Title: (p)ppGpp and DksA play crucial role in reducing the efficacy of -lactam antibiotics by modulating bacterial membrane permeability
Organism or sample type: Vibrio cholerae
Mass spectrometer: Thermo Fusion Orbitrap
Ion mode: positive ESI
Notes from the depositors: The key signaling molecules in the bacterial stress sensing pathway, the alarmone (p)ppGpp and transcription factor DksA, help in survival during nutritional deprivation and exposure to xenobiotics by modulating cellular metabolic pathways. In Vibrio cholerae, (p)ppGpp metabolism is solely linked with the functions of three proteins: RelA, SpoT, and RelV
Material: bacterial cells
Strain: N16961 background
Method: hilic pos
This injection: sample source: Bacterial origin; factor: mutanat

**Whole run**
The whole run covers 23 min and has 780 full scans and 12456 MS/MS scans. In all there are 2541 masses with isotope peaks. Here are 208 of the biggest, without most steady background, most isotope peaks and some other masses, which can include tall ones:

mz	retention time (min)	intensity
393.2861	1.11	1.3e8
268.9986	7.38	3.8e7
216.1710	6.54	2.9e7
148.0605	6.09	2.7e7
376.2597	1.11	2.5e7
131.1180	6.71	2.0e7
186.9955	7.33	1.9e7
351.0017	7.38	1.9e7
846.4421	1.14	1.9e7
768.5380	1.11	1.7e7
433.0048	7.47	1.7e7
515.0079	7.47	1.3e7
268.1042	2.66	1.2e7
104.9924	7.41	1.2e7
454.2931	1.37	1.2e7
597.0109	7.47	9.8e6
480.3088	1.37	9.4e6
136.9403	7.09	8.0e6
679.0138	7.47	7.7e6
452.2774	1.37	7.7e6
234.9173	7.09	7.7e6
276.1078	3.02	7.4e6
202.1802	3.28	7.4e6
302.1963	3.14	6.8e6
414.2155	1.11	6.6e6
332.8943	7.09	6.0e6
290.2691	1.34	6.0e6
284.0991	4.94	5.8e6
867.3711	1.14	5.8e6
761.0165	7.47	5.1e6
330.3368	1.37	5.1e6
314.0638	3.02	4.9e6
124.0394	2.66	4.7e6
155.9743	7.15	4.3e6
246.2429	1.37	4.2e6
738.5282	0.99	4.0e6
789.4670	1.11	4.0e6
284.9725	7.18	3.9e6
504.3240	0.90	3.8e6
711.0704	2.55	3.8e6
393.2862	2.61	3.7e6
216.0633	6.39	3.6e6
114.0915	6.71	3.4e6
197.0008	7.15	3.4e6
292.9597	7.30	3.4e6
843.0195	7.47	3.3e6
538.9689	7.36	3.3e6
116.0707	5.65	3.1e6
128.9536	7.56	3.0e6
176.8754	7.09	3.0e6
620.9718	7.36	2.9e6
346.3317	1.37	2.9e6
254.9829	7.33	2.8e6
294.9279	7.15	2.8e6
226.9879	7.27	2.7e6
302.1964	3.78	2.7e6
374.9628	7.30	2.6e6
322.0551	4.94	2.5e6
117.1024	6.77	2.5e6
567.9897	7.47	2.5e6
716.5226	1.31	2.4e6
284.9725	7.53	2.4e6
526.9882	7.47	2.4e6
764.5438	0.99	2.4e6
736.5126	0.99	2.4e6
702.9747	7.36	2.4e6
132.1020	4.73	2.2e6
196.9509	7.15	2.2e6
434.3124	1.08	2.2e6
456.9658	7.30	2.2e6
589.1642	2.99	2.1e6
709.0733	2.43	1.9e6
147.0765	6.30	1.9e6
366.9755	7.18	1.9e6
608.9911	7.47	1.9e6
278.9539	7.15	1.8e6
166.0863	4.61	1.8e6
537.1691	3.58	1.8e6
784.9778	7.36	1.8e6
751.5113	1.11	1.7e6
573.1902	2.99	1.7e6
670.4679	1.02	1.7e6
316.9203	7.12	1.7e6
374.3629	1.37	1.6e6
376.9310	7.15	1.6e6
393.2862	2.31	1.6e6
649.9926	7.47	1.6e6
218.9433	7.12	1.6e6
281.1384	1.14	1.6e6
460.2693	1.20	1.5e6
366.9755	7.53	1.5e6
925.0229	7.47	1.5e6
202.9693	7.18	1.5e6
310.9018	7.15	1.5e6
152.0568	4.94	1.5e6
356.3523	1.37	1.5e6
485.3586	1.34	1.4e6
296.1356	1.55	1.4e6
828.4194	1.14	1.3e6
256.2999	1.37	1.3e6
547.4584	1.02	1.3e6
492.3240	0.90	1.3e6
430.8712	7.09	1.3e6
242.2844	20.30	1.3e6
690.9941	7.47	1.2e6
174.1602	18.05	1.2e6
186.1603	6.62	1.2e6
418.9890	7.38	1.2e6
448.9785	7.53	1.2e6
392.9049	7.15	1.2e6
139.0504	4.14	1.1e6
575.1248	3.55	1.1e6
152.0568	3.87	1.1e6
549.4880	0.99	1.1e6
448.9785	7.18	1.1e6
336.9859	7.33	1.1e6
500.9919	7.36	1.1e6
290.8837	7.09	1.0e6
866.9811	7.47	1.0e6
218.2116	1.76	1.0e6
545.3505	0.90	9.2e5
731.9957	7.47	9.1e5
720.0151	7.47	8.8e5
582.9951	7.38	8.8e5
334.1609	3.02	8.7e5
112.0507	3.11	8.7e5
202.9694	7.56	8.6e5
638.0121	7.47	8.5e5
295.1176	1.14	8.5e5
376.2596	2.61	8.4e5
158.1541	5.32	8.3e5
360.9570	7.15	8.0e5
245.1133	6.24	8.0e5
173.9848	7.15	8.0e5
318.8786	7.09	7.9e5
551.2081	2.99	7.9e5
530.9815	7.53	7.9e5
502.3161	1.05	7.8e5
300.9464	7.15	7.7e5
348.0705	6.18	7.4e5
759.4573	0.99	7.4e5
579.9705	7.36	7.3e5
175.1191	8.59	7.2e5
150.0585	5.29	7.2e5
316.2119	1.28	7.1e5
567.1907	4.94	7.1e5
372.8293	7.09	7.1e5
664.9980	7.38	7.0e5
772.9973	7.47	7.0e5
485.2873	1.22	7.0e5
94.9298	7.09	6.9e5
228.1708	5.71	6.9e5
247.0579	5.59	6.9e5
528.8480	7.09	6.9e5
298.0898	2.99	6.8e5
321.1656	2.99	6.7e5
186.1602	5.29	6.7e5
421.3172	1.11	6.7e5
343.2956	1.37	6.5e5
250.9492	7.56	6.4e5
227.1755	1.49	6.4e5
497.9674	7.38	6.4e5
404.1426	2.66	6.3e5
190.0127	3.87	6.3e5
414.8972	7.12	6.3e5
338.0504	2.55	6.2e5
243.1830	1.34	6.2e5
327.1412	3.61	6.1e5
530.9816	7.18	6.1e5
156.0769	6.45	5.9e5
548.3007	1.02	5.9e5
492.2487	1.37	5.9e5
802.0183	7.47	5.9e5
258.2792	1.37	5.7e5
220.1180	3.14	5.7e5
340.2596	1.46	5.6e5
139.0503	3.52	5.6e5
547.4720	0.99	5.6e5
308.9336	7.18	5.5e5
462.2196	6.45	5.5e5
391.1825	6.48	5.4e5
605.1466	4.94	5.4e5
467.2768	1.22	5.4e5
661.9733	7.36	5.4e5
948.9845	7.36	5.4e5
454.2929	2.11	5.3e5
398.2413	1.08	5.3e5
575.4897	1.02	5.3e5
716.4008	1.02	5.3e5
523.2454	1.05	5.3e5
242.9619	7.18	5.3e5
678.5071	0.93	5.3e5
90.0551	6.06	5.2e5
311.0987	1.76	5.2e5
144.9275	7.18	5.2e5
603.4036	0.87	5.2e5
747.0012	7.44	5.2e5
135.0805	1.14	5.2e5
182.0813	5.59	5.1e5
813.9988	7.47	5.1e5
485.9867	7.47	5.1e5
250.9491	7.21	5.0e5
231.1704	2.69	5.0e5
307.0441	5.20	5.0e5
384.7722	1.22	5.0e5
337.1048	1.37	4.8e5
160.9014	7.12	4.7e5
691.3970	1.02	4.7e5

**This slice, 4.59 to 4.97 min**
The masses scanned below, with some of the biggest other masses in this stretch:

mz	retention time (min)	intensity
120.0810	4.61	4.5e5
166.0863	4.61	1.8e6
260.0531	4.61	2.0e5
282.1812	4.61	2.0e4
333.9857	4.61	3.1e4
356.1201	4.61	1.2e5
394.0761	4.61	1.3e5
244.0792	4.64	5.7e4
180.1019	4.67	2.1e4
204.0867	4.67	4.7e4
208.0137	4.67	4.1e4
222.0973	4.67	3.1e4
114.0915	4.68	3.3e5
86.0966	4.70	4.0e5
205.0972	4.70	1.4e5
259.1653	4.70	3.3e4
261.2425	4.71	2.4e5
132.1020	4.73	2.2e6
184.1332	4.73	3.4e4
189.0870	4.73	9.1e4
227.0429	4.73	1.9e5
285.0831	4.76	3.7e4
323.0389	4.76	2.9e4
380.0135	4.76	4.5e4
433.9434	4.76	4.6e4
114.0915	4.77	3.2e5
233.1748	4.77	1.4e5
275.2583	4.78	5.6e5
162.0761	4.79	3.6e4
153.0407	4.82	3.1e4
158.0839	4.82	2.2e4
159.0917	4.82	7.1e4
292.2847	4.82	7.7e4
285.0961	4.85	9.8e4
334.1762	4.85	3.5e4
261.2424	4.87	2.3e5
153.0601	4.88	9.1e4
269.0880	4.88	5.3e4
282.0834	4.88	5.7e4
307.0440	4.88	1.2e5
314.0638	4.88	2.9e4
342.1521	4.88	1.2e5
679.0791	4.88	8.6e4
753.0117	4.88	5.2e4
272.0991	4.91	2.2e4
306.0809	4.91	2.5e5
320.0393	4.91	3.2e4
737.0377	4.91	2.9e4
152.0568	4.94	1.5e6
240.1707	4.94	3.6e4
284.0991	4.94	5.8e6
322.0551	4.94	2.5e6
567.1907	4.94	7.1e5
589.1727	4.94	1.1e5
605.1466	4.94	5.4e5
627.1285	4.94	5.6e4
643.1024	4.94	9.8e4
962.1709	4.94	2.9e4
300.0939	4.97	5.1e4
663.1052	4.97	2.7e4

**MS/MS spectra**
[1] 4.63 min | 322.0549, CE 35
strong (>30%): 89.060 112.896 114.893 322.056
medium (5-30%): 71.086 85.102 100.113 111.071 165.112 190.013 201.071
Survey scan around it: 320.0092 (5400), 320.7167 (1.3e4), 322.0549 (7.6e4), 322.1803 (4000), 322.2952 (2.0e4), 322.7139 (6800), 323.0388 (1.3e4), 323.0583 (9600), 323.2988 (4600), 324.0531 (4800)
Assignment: Ion formula C10H13KN5O5+; adduct and structure open. This ion alone may not settle the call.

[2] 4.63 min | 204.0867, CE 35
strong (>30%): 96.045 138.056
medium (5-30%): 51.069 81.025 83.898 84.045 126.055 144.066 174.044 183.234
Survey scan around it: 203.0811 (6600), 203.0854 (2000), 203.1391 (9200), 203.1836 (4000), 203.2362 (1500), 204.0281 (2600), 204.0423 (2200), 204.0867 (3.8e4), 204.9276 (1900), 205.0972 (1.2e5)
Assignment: [M+H-H2O]+ of C8H15NO6; probably N-acetylglucosamine, CC(=O)NC1C(O)OC(CO)C(O)C1O or a near isomer.
Fragment ions: 144.066 C6H10NO3+ | 138.056 C7H8NO2+ | 126.055 C6H8NO2+ | 96.045 C5H6NO+ | 84.045 C4H6NO+
Ranked candidates for C8H15NO6 [M+H-H2O]+: N-acetylglucosamine, CC(=O)NC1C(O)OC(CO)C(O)C1O 44% | N-Acetyl-D-Mannosamine, CC(=O)NC(C=O)C(O)C(O)C(O)CO 5% | not listed 51%

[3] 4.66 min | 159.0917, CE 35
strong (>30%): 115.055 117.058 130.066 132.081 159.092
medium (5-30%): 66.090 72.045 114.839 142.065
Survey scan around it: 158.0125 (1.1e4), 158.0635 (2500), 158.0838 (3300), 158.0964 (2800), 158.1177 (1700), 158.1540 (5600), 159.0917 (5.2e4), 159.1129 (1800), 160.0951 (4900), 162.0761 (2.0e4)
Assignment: C10H11N2+; most likely C10H10N2 as [M+H]+. No structure assigned.
Fragment ions: 159.092 precursor | 142.065 C10H8N+ | 132.081 C9H10N+ | 130.066 C9H8N+ | 117.058 C8H7N+• | 115.055 C9H7+
Ranked candidates for C10H10N2 [M+H]+: 1,2,3,4-tetrahydropyrrolo[2,3-b]indole, c1ccc2c3c([nH]c2c1)NCC3 15% | not listed 85%

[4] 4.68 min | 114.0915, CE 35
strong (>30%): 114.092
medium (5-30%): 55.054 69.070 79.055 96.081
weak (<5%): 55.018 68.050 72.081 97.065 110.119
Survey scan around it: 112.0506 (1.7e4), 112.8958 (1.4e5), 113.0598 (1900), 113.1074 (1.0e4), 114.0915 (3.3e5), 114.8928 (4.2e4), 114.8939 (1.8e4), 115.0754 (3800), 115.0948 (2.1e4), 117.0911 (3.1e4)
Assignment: Ion formula C6H12NO+; adduct and structure open.
Fragment ions: 114.092 precursor | 97.065 C6H9O+ | 96.081 C6H10N+ | 79.055 C6H7+ | 72.081 C4H10N+ | 69.070 C5H9+ | 68.050 C4H6N+ | 55.054 C4H7+ | 55.018 C3H3O+

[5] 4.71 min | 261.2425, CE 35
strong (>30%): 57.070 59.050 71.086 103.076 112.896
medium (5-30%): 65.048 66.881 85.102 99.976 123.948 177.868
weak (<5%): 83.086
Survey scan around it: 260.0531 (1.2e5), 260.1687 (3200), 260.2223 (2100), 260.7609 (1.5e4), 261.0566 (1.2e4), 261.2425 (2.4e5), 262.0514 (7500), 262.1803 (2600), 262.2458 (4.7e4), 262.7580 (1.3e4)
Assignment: C15H33O3+; most likely C15H32O3 as [M+H]+. No structure assigned.
Fragment ions: 103.076 C5H11O2+ | 85.102 C6H13+ | 83.086 C6H11+ | 71.086 C5H11+ | 59.050 C3H7O+ | 57.070 C4H9+
Ranked candidates for C15H32O3 [M+H]+: 1-[2-(2-methoxyethoxy)ethoxy]decane, CCCCCCCCCCOCCOCCOC 45% | not listed 55%

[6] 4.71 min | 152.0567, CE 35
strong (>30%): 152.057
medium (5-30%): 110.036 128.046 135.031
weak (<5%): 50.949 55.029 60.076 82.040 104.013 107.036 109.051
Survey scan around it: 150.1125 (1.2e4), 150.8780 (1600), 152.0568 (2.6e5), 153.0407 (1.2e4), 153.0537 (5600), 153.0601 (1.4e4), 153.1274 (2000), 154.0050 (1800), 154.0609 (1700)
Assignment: Ion formula C5H6N5O+; adduct and structure open. Class: Imidazopyrimidines.
Fragment ions: 152.057 precursor | 135.031 C5H3N4O+ | 110.036 C4H4N3O+ | 109.051 C4H5N4+ | 107.036 C4H3N4+ | 82.040 C3H4N3+ | 55.029 C2H3N2+

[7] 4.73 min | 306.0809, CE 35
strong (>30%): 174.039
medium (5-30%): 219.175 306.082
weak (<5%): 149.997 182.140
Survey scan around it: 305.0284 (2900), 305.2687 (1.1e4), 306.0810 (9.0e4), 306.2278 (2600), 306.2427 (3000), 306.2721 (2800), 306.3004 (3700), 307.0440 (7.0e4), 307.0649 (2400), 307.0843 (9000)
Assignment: Comes out with scan 1, and the two masses fit one molecule, C10H13N5O5, as [M+K]+ there and [M+Na]+ here. So this ion is probably C10H13N5NaO5+.
Fragment ions: 306.082 precursor | 174.039 C5H5N5NaO+

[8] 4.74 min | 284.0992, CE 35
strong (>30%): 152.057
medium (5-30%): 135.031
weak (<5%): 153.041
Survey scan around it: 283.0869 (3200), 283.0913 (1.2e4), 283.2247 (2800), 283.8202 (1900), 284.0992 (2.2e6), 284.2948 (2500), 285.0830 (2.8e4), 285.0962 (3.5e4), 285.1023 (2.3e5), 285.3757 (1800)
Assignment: Comes out with scan 7, and the two masses fit one molecule, C10H13N5O5, as [M+Na]+ there and [M+H]+ here. That would make the ion C10H14N5O5+.
Fragment ions: 153.041 C5H5N4O2+ | 152.057 C5H6N5O+ | 135.031 C5H3N4O+
Ranked candidates for C10H13N5O5 [M+H]+: Guanosine, Nc1nc2c(ncn2C2OC(CO)C(O)C2O)c(=O)[nH]1 43% | not listed 57%

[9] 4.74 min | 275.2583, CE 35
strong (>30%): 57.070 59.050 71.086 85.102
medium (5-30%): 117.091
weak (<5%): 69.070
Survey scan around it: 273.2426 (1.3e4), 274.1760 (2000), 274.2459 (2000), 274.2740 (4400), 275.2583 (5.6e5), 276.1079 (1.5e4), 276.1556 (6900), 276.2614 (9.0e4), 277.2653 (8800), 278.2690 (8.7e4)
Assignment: C16H35O3+; most likely C16H34O3 as [M+H]+. No structure assigned.
Fragment ions: 117.091 C6H13O2+ | 85.102 C6H13+ | 71.086 C5H11+ | 59.050 C3H7O+ | 57.070 C4H9+
Ranked candidates for C16H34O3 [M+H]+: 1-(1-decoxypropan-2-yloxy)propan-2-ol, CCCCCCCCCCOCC(C)OCC(C)O 11% | CC(C)CCCC(C)CCOCC(C)OCC(C)O (in silico) 8% | not listed 81%

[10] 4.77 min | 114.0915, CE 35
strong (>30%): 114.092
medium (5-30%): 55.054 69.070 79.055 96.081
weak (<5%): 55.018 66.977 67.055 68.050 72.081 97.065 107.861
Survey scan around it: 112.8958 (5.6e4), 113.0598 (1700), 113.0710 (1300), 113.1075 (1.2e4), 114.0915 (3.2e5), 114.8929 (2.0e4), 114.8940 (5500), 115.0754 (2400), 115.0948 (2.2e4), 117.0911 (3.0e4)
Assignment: Ion formula C6H12NO+; adduct and structure open.
Fragment ions: 114.092 precursor | 97.065 C6H9O+ | 96.081 C6H10N+ | 79.055 C6H7+ | 72.081 C4H10N+ | 69.070 C5H9+ | 68.050 C4H6N+ | 67.055 C5H7+ | 55.054 C4H7+ | 55.018 C3H3O+

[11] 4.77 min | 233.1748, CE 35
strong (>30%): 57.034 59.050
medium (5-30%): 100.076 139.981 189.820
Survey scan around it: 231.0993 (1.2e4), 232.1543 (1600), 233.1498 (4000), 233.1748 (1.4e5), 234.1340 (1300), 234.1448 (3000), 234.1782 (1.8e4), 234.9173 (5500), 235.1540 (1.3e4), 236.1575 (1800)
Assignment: Ion formula C12H25O4+; adduct and structure open.
Fragment ions: 59.050 C3H7O+ | 57.034 C3H5O+
Ranked candidates: Tetrapropylene glycol, CC(O)COC(C)COC(C)COC(C)CO as [M+H-H2O]+ 9% | 3-[3-(3-prop-2-enoxypropoxy)propoxy]propan-1-ol, C=CCOCCCOCCCOCCCO as [M+H]+ 5% | not listed 86%

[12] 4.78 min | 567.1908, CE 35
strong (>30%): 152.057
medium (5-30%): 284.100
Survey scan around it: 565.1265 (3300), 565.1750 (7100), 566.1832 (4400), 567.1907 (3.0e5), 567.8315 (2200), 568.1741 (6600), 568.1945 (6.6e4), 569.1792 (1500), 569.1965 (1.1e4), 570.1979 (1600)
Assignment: Ion formula C20H27N10O10+; adduct and structure open.
Fragment ions: 152.057 C5H6N5O+

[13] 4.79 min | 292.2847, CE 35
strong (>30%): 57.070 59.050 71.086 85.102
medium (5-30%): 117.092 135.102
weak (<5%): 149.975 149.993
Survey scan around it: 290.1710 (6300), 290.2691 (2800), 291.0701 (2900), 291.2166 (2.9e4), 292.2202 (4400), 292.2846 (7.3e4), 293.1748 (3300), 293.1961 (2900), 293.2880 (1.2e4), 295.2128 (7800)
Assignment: C16H38NO3+; most likely C16H34O3 as [M+NH4]+. No structure assigned.
Fragment ions: 135.102 C6H15O3+ | 117.092 C6H13O2+ | 85.102 C6H13+ | 71.086 C5H11+ | 59.050 C3H7O+ | 57.070 C4H9+

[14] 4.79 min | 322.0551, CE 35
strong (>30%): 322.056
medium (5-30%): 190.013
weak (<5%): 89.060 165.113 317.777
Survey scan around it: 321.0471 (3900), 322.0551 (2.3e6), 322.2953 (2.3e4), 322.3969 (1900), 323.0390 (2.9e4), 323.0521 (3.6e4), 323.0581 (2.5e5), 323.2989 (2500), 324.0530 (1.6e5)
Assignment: Appears at about the same time as scan 7, and the two masses fit one molecule, C10H13N5O5, as [M+Na]+ there and [M+K]+ here. The ion is then C10H13KN5O5+.
Fragment ions: 322.056 precursor | 190.013 C5H5KN5O+ | 89.060 C4H9O2+

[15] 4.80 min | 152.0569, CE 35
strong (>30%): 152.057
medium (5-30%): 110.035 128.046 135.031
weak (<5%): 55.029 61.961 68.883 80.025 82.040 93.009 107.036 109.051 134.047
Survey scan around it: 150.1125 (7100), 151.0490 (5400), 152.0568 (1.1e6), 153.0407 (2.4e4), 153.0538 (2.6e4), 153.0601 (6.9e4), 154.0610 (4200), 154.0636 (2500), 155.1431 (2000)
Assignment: [M+H]+ of guanine (C5H5N5O); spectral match. Nc1nc2nc[nH]c2c(=O)[nH]1. Compound class: Imidazopyrimidines.
Fragment ions: 152.057 precursor | 135.031 C5H3N4O+ | 134.047 C5H4N5+ | 110.035 C4H4N3O+ | 109.051 C4H5N4+

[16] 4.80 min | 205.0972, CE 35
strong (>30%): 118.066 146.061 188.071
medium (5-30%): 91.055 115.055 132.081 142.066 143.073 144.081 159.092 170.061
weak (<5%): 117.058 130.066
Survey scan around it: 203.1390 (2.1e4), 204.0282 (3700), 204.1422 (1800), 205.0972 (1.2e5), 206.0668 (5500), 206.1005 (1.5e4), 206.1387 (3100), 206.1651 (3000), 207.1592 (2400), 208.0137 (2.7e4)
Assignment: Level 2: Tryptophan | C11H12N2O2 | [M+H]+ | c1ccc2[nH]cc(CC(N)C(=O)O)c2c1.
Fragment ions: 188.071 C11H10NO2+ | 170.061 C11H8NO+ | 159.092 C10H11N2+ tryptophan immonium | 146.061 C9H8NO+ | 144.081 C10H10N+ | 143.073 C10H9N+• | 142.066 C10H8N+ | 132.081 C9H10N+ from *Cc1c[nH]c2ccccc12 | 130.066 C9H8N+ indolylmethyl (quinolinium) | 118.066 C8H8N+ from *c1c[nH]c2ccccc12 | 115.055 C9H7+ | 91.055 C7H7+

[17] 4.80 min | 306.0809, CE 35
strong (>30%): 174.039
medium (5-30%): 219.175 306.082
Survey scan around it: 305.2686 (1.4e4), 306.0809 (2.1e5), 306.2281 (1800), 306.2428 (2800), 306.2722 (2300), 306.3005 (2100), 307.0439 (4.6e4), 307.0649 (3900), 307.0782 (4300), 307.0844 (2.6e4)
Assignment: Appears at about the same time as scan 1, and together they fit one molecule, C10H13N5O5, as [M+K]+ there and [M+Na]+ here. So this ion is probably C10H13N5NaO5+.
Fragment ions: 306.082 precursor | 174.039 C5H5N5NaO+

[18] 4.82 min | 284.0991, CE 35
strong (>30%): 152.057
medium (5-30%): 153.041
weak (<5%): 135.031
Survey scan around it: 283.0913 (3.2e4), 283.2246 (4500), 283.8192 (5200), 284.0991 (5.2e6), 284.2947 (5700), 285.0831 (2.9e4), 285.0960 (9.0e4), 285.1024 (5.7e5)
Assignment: Elutes with scan 7, and together they fit one molecule, C10H13N5O5, as [M+Na]+ there and [M+H]+ here. The ion is then C10H14N5O5+.
Fragment ions: 153.041 C5H5N4O2+ | 152.057 C5H6N5O+ | 135.031 C5H3N4O+
Ranked candidates for C10H13N5O5 [M+H]+: Guanosine, Nc1nc2c(ncn2C2OC(CO)C(O)C2O)c(=O)[nH]1 43% | not listed 57%

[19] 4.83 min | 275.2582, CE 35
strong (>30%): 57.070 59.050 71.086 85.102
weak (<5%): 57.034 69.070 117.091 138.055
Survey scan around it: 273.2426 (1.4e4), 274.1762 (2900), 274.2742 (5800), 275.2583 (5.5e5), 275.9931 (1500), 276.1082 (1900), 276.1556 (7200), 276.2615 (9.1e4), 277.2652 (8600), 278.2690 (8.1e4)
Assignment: C16H35O3+; most likely C16H34O3 as [M+H]+. No structure assigned.
Fragment ions: 85.102 C6H13+ | 71.086 C5H11+ | 59.050 C3H7O+ | 57.070 C4H9+
Ranked candidates for C16H34O3 [M+H]+: 1-(1-decoxypropan-2-yloxy)propan-2-ol, CCCCCCCCCCOCC(C)OCC(C)O 11% | CC(C)CCCC(C)CCOCC(C)OCC(C)O (in silico) 8% | not listed 81%

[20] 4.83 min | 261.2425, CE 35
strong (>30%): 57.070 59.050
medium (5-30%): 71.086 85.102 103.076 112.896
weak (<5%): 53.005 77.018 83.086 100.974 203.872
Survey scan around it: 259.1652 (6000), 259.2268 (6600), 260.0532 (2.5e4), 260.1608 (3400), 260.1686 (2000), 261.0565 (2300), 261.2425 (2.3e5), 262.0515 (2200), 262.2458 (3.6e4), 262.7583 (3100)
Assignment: C15H33O3+; most likely C15H32O3 as [M+H]+. No structure assigned. Class: Organooxygen compounds.
Fragment ions: 103.076 C5H11O2+ | 85.102 C6H13+ | 83.086 C6H11+ | 71.086 C5H11+ | 59.050 C3H7O+ | 57.070 C4H9+
Ranked candidates for C15H32O3 [M+H]+: 1-[2-(2-methoxyethoxy)ethoxy]decane, CCCCCCCCCCOCCOCCOC 45% | not listed 55%

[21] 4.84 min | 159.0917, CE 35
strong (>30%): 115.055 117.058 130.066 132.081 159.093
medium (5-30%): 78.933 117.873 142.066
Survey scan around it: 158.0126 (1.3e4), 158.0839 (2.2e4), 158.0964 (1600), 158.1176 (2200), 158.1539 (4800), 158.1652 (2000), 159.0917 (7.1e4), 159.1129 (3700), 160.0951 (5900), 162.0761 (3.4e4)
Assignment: C10H11N2+; most likely C10H10N2 as [M+H]+. No structure assigned. Class: Indoles and derivatives.
Fragment ions: 159.093 precursor | 142.066 C10H8N+ | 132.081 C9H10N+ | 130.066 C9H8N+ | 117.058 C8H7N+• | 115.055 C9H7+
Ranked candidates for C10H10N2 [M+H]+: 1,2,3,4-tetrahydropyrrolo[2,3-b]indole, c1ccc2c3c([nH]c2c1)NCC3 39% | 3-(aziridin-2-yl)-1H-indole, c1ccc2c(C3CN3)c[nH]c2c1 10% | 2-(1H-indol-3-yl)ethanimine, N=CCc1c[nH]c2ccccc12 6% | not listed 45%

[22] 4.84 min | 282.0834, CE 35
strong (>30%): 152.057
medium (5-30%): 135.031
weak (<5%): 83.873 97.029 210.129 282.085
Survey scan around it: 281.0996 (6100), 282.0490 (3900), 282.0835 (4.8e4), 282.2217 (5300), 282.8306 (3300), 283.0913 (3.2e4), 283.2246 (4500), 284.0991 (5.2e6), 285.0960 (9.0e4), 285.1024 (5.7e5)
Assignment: C10H12N5O5+; most likely C10H11N5O5 as [M+H]+. No structure assigned.
Fragment ions: 282.085 precursor | 152.057 C5H6N5O+ | 135.031 C5H3N4O+ | 97.029 C5H5O2+
Ranked candidates for C10H11N5O5 [M+H]+: N=C1N=C2C(=NCN2C(C=O)OC(C=O)CO)C(=O)N1 10% | Nc1nc2c(ncn2C2OC(C=O)C(O)C2O)c(=O)[nH]1 8% | not listed 82%

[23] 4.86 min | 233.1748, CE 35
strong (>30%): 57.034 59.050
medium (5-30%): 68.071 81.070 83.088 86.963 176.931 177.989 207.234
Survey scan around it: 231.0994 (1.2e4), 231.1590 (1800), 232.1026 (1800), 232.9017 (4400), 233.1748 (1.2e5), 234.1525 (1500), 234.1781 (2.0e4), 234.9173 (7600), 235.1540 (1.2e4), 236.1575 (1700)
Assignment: Ion formula C12H25O4+; adduct and structure open.
Fragment ions: 81.070 C6H9+ | 59.050 C3H7O+ | 57.034 C3H5O+
Ranked candidates: C=CCOCC(C)OCC(C)OCC(C)O as [M+H]+ 5% | Tetrapropylene glycol, CC(O)COC(C)COC(C)COC(C)CO as [M+H-H2O]+ 5% | not listed 90%

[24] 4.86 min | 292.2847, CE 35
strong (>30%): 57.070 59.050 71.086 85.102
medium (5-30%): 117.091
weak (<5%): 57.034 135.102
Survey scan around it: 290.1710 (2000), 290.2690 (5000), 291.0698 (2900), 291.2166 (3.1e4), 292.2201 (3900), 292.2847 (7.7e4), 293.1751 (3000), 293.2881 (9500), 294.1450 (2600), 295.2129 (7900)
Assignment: C16H38NO3+; most likely C16H34O3 as [M+NH4]+. No structure assigned.
Fragment ions: 135.102 C6H15O3+ | 117.091 C6H13O2+ | 85.102 C6H13+ | 71.086 C5H11+ | 59.050 C3H7O+ | 57.070 C4H9+ | 57.034 C3H5O+

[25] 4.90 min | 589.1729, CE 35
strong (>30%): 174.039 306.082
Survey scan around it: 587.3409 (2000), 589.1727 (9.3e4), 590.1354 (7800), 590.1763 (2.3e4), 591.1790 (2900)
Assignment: Appears at about the same time as scan 7, and together they fit one molecule, C10H13N5O5, as [M+Na]+ there and [2M+Na]+ here. [2M+Na]+ of C10H13N5O5; a weak lead is Guanosine, Nc1nc2c(ncn2C2OC(CO)C(O)C2O)c(=O)[nH]1 or something close to it. This ion alone may not settle the call.
Fragment ions: 174.039 C5H5N5NaO+

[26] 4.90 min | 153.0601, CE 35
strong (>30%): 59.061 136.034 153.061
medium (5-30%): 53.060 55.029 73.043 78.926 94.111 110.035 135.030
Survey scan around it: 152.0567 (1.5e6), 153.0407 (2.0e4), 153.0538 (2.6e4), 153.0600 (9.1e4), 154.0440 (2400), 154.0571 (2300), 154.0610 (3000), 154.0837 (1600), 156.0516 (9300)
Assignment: Ion formula C5H6N5O+; adduct and structure open. What was isolated is the M+1 isotope of that ion.

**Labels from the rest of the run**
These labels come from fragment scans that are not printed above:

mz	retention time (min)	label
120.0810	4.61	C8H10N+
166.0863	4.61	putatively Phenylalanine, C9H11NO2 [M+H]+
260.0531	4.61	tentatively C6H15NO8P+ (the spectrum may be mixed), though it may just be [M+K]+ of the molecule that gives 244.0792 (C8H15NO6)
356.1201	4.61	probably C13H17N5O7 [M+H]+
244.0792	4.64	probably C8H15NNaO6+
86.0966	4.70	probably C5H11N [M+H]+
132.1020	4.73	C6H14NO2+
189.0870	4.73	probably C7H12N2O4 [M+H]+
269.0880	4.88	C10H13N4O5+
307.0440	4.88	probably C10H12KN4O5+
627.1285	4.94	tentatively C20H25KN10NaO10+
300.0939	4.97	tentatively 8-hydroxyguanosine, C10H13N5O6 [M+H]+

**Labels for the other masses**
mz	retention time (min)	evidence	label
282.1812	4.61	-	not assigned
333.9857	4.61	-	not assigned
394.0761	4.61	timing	probably [M+K]+ of the molecule that gives 356.1201 (C13H17N5O7)
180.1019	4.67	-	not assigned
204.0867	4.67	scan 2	likely N-acetylglucosamine or an isomer, C8H15NO6 [M+H-H2O]+
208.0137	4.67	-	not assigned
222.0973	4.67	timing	probably [M+H]+ of the molecule that gives 204.0867 (likely N-acetylglucosamine or an isomer)
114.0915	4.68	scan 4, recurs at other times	C6H12NO+ (perhaps background, or a peak's tail)
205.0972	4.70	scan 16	putatively Tryptophan, C11H12N2O2 [M+H]+
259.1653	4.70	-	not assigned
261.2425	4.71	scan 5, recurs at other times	probably C15H32O3 [M+H]+ (perhaps background, or a peak's tail)
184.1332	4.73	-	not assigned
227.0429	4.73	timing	probably [M+K]+ of the molecule that gives 189.0870 (C7H12N2O4)
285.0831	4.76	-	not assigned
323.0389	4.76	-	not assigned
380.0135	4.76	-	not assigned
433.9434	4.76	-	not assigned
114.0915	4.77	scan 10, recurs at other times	C6H12NO+ (perhaps background, or a peak's tail)
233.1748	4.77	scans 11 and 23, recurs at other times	C12H25O4+ (perhaps background, or a peak's tail)
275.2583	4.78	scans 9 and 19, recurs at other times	probably C16H34O3 [M+H]+ (perhaps background, or a peak's tail)
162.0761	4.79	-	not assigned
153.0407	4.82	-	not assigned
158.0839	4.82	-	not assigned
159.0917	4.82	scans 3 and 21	probably C10H10N2 [M+H]+
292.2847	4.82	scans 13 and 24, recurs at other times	probably C16H34O3 [M+NH4]+ (perhaps background, or a peak's tail)
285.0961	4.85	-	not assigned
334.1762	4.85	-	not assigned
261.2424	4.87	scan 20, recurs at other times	probably C15H32O3 [M+H]+ (perhaps background, or a peak's tail)
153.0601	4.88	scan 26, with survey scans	probably an isotope peak of 152.0568
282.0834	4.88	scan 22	probably C10H11N5O5 [M+H]+
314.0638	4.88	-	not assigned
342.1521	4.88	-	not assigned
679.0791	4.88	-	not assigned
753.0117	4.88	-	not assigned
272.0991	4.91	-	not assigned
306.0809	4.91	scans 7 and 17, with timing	probably [M+Na]+ of the molecule that gives 589.1727 (tentatively Guanosine or an isomer)
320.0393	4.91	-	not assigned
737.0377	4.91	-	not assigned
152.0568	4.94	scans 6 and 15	putatively guanine, C5H5N5O [M+H]+
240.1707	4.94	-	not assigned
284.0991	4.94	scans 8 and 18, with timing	probably [M+H]+ of the molecule that gives 589.1727 (tentatively Guanosine or an isomer)
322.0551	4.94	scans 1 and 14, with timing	probably [M+K]+ of the molecule that gives 589.1727 (tentatively Guanosine or an isomer)
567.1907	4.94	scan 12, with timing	probably [2M+H]+ of the molecule that gives 589.1727 (tentatively Guanosine or an isomer)
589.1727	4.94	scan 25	tentatively Guanosine or an isomer, C10H13N5O5 [2M+Na]+
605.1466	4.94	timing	probably [2M+K]+ of the molecule that gives 589.1727 (tentatively Guanosine or an isomer)
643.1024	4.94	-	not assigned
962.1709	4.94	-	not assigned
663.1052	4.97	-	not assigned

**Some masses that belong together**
- At 4.61 min, 2 masses probably come from one molecule, C13H17N5O7: 356.1201 [M+H]+ and 394.0761 [M+K]+.
- At 4.67 min, 2 masses probably come from one molecule, likely N-acetylglucosamine or an isomer (C8H15NO6): 204.0867 [M+H-H2O]+ and 222.0973 [M+H]+.
- At 4.73 min, 2 masses probably come from one molecule, C7H12N2O4: 189.0870 [M+H]+ and 227.0429 [M+K]+.
- At 4.94 min, 6 masses probably come from one molecule, tentatively Guanosine or an isomer (C10H13N5O5): 589.1727 [2M+Na]+, 284.0991 [M+H]+, 306.0809 [M+Na]+, 322.0551 [M+K]+, 567.1907 [2M+H]+ and 605.1466 [2M+K]+.